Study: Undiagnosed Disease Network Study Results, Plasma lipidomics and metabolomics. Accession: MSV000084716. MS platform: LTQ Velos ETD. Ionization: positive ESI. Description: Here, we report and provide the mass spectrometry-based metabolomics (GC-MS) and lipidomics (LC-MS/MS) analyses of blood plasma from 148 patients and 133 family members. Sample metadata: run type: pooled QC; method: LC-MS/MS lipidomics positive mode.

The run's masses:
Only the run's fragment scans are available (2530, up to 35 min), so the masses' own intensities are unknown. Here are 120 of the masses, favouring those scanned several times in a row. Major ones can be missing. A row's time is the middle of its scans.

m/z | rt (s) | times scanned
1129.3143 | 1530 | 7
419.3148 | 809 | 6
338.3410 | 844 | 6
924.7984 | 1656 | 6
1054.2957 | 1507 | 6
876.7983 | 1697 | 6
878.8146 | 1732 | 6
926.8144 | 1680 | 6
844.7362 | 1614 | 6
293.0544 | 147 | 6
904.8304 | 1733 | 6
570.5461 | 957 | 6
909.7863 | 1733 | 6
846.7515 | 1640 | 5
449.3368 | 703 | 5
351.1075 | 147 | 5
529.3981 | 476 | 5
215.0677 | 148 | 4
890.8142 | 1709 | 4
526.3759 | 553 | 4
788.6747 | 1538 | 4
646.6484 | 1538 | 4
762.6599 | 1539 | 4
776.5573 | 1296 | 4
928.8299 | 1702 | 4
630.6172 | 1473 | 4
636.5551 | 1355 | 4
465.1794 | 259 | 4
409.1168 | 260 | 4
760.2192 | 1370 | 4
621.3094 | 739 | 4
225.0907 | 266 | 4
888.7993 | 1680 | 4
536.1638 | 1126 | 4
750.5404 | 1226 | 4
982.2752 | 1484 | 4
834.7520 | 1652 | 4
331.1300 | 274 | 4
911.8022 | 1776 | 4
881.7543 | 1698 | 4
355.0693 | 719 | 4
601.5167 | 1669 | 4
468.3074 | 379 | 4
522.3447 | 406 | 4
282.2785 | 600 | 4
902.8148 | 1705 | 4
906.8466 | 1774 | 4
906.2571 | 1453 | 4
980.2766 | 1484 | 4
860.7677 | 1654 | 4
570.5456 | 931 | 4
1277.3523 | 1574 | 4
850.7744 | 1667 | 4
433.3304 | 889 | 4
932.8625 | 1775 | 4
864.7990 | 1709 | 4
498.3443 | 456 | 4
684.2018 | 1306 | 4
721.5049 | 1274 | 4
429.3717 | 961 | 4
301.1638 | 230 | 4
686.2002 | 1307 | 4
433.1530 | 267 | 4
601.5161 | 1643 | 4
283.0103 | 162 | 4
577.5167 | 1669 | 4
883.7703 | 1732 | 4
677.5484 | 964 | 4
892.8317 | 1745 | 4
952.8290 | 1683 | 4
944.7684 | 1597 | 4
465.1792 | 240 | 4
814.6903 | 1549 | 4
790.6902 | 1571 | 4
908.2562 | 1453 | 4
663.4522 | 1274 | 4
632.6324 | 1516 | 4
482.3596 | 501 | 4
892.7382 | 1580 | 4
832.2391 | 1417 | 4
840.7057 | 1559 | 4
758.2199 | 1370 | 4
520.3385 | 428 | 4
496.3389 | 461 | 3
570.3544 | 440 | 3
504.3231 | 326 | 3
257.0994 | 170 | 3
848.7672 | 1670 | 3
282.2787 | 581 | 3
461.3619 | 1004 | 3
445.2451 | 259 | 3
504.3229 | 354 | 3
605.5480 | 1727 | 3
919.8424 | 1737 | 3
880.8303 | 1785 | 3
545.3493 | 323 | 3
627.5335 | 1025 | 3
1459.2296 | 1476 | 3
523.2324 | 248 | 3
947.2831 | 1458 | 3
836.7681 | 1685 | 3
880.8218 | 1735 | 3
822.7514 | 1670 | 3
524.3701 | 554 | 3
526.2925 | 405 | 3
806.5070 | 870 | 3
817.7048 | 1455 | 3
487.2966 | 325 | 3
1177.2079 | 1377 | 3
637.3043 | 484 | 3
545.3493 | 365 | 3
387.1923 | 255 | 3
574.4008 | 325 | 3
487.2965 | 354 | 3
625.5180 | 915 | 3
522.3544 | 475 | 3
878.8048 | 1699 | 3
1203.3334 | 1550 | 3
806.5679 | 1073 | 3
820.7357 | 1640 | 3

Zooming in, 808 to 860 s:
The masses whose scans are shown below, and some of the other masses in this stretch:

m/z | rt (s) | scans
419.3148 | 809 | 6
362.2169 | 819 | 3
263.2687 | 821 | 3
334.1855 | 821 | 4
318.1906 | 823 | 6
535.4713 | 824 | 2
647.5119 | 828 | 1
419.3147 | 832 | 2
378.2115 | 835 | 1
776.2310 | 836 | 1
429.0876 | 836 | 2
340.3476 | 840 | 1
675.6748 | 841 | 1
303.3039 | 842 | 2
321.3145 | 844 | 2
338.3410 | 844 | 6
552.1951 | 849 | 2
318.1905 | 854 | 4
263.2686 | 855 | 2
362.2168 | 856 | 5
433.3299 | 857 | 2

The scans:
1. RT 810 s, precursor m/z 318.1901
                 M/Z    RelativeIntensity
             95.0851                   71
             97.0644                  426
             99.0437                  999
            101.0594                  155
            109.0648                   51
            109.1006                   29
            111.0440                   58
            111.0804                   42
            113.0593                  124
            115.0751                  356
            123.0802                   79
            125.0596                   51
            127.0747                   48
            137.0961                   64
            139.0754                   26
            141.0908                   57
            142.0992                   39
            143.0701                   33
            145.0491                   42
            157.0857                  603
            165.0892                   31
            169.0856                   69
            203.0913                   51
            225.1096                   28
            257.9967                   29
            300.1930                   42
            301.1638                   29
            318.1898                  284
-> The ion is C15H28NO6+.
Assigned peaks:
  m/z 95.0851 C7H11+
  m/z 97.0644 C6H9O+
  m/z 99.0437 C5H7O2+
  m/z 101.0594 C5H9O2+
  m/z 109.0648 C7H9O+
  m/z 111.0440 C6H7O2+
  m/z 111.0804 C7H11O+
  m/z 113.0593 C6H9O2+
  m/z 115.0751 C6H11O2+
  m/z 123.0802 C8H11O+
  m/z 125.0596 C7H9O2+
  m/z 127.0747 C7H11O2+
  m/z 137.0961 C9H13O+
  m/z 141.0908 C8H13O2+
  m/z 145.0491 C6H9O4+
  m/z 157.0857 C8H13O3+
  m/z 169.0856 C9H13O3+
  m/z 203.0913 C9H15O5+
  m/z 318.1898 C15H28NO6+ precursor

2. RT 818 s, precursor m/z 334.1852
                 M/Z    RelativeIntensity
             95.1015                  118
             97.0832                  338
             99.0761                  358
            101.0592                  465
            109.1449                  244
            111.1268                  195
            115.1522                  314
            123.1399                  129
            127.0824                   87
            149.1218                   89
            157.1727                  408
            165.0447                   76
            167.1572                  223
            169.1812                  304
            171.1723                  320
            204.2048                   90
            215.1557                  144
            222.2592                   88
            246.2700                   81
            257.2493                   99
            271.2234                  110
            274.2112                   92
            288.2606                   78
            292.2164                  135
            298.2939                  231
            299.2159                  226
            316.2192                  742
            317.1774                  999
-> The ion is C15H28NO7+. A better scan would help confirm this.

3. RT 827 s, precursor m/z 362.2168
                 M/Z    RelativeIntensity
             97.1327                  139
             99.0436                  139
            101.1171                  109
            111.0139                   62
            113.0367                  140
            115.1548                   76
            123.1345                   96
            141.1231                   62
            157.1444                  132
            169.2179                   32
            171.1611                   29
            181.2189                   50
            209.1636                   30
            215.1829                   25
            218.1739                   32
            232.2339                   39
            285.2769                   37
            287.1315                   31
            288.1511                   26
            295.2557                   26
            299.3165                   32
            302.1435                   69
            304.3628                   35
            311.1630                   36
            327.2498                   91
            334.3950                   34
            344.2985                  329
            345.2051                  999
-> The ion is C17H32NO7+. A better scan would help confirm this.

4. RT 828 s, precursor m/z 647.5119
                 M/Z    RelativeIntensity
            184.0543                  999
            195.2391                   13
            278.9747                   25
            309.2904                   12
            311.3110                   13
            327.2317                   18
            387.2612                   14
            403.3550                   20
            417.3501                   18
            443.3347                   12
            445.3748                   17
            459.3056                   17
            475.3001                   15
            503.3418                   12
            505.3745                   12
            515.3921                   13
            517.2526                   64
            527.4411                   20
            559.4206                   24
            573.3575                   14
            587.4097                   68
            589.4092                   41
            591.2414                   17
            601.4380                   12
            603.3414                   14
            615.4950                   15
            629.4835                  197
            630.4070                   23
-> Tentative composition C35H72N2O6P+. A better scan would help confirm this. Much of the strong signal is not assigned to this ion.

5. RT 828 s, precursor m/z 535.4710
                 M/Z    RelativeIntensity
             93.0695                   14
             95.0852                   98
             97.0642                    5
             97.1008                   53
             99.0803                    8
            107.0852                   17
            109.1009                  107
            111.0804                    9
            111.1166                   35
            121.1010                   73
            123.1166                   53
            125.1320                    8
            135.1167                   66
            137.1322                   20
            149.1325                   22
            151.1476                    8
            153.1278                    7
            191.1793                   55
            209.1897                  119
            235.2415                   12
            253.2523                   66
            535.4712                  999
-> The ion is C34H63O4+. Class: Glycerolipids.
Assigned peaks:
  m/z 93.0695 C7H9+
  m/z 95.0852 C7H11+
  m/z 97.0642 C6H9O+
  m/z 97.1008 C7H13+
  m/z 99.0803 C6H11O+
  m/z 107.0852 C8H11+
  m/z 109.1009 C8H13+
  m/z 111.0804 C7H11O+
  m/z 111.1166 C8H15+
  m/z 121.1010 C9H13+
  m/z 123.1166 C9H15+
  m/z 125.1320 C9H17+
  m/z 135.1167 C10H15+
  m/z 137.1322 C10H17+
  m/z 149.1325 C11H17+
  m/z 151.1476 C11H19+
  m/z 153.1278 C10H17O+
  m/z 191.1793 C14H23+
  m/z 209.1897 C14H25O+
  m/z 235.2415 C17H31+
  m/z 253.2523 C17H33O+
  m/z 535.4712 C34H63O4+ precursor

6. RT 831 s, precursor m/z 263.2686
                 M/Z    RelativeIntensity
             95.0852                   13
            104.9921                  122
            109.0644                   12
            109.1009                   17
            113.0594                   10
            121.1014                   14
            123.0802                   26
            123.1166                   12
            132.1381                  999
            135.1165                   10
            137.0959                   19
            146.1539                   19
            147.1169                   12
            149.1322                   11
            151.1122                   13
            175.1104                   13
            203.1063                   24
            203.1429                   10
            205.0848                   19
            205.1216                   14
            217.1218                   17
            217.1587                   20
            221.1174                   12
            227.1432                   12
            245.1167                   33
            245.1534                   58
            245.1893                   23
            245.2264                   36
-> Tentative composition C14H35N2O2+.
Assigned peaks:
  m/z 132.1381 C7H18NO+

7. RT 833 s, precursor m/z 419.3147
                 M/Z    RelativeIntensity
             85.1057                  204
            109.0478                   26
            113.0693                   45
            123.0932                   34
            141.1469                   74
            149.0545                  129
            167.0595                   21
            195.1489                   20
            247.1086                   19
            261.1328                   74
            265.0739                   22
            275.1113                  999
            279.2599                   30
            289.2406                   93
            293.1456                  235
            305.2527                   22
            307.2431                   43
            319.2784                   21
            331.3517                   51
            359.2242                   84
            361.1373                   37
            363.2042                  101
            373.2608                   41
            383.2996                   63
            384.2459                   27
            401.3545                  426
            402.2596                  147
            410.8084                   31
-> Tentative composition C26H43O4+. Much of the strong signal is not assigned to this ion.

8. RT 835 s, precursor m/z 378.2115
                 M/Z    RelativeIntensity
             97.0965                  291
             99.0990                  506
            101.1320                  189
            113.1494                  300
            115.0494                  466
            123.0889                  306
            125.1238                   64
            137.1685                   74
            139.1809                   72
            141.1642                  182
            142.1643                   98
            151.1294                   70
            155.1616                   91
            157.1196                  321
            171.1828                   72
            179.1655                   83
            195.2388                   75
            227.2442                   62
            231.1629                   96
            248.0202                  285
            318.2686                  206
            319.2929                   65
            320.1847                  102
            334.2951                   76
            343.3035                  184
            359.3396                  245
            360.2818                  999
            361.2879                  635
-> Small ions: 141.1642 C10H21+, 101.1320 C7H17+. No formula scored well. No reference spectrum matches.

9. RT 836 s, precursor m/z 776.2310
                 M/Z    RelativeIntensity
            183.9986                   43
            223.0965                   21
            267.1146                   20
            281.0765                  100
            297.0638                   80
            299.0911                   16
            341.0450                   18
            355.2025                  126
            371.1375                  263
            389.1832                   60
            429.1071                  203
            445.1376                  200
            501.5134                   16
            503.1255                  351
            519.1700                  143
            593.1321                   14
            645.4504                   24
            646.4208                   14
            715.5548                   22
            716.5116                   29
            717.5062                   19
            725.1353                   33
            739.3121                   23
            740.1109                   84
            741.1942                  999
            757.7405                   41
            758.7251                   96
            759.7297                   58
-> Reads as siloxane background ion. A better scan would help confirm this.

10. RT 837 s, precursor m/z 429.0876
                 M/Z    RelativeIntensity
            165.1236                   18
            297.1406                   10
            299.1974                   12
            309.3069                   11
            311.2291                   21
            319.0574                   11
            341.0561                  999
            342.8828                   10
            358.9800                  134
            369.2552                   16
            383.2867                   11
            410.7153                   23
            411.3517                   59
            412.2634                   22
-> Tentative composition C17H11F6N6O+. A better scan would help confirm this.
Assigned peaks:
  m/z 341.0561 C13H6F5N6+ (C4H5FO lost)

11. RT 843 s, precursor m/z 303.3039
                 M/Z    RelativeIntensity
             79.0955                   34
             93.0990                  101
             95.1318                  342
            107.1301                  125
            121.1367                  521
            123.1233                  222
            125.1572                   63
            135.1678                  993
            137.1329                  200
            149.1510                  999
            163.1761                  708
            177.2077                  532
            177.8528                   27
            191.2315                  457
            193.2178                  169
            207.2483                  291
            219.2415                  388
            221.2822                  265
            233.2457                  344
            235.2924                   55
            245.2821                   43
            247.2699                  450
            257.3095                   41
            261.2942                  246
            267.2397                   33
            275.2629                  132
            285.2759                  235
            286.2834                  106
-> The ion is C22H39+. A better scan would help confirm this.

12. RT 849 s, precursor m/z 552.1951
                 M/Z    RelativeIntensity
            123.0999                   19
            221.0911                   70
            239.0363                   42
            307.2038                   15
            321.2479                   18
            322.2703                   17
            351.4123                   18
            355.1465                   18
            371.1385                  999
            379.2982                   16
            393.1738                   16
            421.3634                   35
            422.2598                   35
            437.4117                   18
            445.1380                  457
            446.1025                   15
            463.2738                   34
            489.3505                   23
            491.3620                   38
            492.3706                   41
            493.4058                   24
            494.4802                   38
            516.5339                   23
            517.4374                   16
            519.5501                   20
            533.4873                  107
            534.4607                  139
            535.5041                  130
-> Reads as siloxane background ion. A better scan would help confirm this.

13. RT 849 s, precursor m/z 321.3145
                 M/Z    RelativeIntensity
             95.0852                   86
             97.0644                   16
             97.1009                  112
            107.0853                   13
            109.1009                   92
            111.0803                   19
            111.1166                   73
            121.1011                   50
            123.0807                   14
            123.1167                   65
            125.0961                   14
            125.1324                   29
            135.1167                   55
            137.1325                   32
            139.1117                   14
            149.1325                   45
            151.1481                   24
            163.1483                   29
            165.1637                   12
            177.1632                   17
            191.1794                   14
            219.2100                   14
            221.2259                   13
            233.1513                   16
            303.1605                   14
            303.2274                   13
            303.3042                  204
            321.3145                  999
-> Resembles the [M+H-H2O]+ spectrum of Lactobacillic acid (CCCCCCC1CC1CCCCCCCCCC(=O)O, m/z 279.2682); the precursor differs by +C3H6. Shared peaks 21, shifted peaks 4. That gives C22H41O+. The formula is firmer than the structure.
Assigned peaks:
  m/z 95.0852 C7H11+
  m/z 97.0644 C6H9O+
  m/z 97.1009 C7H13+
  m/z 107.0853 C8H11+
  m/z 109.1009 C8H13+
  m/z 111.0803 C7H11O+
  m/z 111.1166 C8H15+
  m/z 121.1011 C9H13+
  m/z 123.1167 C9H15+
  m/z 125.0961 C8H13O+
  m/z 125.1324 C9H17+
  m/z 135.1167 C10H15+
  m/z 137.1325 C10H17+
  m/z 139.1117 C9H15O+
  m/z 149.1325 C11H17+
  m/z 151.1481 C11H19+
  m/z 163.1483 C12H19+
  m/z 165.1637 C12H21+
  m/z 177.1632 C13H21+
  m/z 191.1794 C14H23+
  m/z 219.2100 C16H27+
  m/z 221.2259 C16H29+
  m/z 303.3042 C22H39+ (H2O lost)
  m/z 321.3145 C22H41O+ precursor

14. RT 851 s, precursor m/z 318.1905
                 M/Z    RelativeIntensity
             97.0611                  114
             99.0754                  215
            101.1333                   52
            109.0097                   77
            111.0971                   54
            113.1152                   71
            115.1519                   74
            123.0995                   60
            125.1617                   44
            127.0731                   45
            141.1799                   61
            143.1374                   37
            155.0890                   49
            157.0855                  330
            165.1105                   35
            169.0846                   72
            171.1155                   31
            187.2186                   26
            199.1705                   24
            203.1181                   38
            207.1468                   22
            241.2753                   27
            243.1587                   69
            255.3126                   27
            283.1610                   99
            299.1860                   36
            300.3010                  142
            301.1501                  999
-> Tentative composition C15H28NO6+.

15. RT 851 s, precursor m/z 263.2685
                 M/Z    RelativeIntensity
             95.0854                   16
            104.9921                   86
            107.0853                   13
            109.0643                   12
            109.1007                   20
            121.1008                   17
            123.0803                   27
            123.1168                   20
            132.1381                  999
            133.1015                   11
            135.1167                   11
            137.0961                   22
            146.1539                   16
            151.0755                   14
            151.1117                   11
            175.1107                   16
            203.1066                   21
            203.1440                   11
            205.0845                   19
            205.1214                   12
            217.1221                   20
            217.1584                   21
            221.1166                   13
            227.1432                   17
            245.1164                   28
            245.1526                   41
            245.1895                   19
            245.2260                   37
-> Tentative composition C14H35N2O2+.
Assigned peaks:
  m/z 132.1381 C7H18NO+

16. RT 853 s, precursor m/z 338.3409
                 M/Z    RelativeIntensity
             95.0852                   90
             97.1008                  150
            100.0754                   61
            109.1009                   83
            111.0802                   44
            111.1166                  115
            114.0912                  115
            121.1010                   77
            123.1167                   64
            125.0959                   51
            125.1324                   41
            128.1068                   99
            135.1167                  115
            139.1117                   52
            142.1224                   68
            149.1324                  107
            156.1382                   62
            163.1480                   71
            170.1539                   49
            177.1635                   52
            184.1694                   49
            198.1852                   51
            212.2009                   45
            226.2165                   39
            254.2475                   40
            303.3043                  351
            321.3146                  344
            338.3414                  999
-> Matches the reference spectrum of FA 22:1 amide: C22H43NO, ion [M+H]+.
Assigned peaks:
  m/z 97.1008 C7H13+
  m/z 109.1009 C8H13+
  m/z 111.1166 C8H15+
  m/z 114.0912 C6H12NO+
  m/z 121.1010 C9H13+
  m/z 123.1167 C9H15+
  m/z 125.1324 C9H17+
  m/z 128.1068 C7H14NO+
  m/z 135.1167 C10H15+
  m/z 139.1117 C9H15O+
  m/z 142.1224 C8H16NO+
  m/z 149.1324 C11H17+
  m/z 156.1382 C9H18NO+
  m/z 163.1480 C12H19+
  m/z 170.1539 C10H20NO+
  m/z 177.1635 C13H21+
  m/z 184.1694 C11H22NO+
  m/z 198.1852 C12H24NO+
  m/z 212.2009 C13H26NO+
  m/z 226.2165 C14H28NO+
  m/z 254.2475 C16H32NO+ (C6H12 lost)
  m/z 303.3043 C22H39+ (H2O + NH3 lost)
  m/z 321.3146 C22H41O+ (NH3 lost)
  m/z 338.3414 C22H44NO+ precursor

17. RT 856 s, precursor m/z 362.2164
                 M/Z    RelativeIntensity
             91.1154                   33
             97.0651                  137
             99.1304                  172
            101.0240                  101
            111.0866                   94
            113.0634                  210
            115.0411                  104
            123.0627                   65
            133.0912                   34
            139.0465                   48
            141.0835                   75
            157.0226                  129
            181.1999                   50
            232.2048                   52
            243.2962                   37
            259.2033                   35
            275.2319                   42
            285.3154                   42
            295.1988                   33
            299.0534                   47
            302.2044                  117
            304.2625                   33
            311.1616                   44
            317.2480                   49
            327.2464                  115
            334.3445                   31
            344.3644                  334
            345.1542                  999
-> The ion is C17H32NO7+. A better scan would help confirm this.

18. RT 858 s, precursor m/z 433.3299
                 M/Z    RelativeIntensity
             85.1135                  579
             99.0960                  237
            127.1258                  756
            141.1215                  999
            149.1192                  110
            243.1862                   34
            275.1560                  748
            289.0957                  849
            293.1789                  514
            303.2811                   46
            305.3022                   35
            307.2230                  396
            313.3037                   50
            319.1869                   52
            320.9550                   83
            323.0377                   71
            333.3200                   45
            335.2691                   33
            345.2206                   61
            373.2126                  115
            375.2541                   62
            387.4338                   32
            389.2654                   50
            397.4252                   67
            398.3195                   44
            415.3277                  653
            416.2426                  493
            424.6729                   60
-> Tentative composition C27H45O4+. A better scan would help confirm this. Much of the strong signal is not assigned to this ion.

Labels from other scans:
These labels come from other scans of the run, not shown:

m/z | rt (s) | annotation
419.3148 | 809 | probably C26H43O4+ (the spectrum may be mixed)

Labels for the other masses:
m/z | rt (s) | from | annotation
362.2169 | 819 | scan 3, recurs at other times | probably C17H32NO7+ (perhaps background, or a peak's tail)
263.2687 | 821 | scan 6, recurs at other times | tentatively C14H35N2O2+ (perhaps background, or a peak's tail)
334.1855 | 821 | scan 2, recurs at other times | probably C15H28NO7+ (perhaps background, or a peak's tail)
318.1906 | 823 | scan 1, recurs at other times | C15H28NO6+ (perhaps background, or a peak's tail)
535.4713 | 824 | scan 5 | C34H63O4+
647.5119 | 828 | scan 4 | tentatively C35H72N2O6P+ (the spectrum may be mixed)
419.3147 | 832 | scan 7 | tentatively C26H43O4+ (the spectrum may be mixed)
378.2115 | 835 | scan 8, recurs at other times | unknown (perhaps background, or a peak's tail)
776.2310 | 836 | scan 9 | probably a siloxane background ion
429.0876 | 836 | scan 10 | tentatively C17H11F6N6O+
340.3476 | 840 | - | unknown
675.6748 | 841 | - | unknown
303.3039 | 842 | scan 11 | probably C22H39+
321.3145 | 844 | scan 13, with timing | probably [M+H-NH3]+ of the molecule that gives 338.3410 (putatively FA 22:1 amide), usually a lab contaminant
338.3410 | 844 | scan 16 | putatively FA 22:1 amide, C22H43NO [M+H]+, usually a lab contaminant
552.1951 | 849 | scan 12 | probably a siloxane background ion
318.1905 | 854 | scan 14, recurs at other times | tentatively C15H28NO6+ (perhaps background, or a peak's tail)
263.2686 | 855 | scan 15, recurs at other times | tentatively C14H35N2O2+ (perhaps background, or a peak's tail)
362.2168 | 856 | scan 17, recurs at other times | probably C17H32NO7+ (perhaps background, or a peak's tail)
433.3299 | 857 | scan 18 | tentatively C27H45O4+ (the spectrum may be mixed)

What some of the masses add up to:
- At 844 s, 2 masses probably come from one molecule, putatively FA 22:1 amide (C22H43NO), usually a lab contaminant: 338.3410 [M+H]+ and 321.3145 [M+H-NH3]+.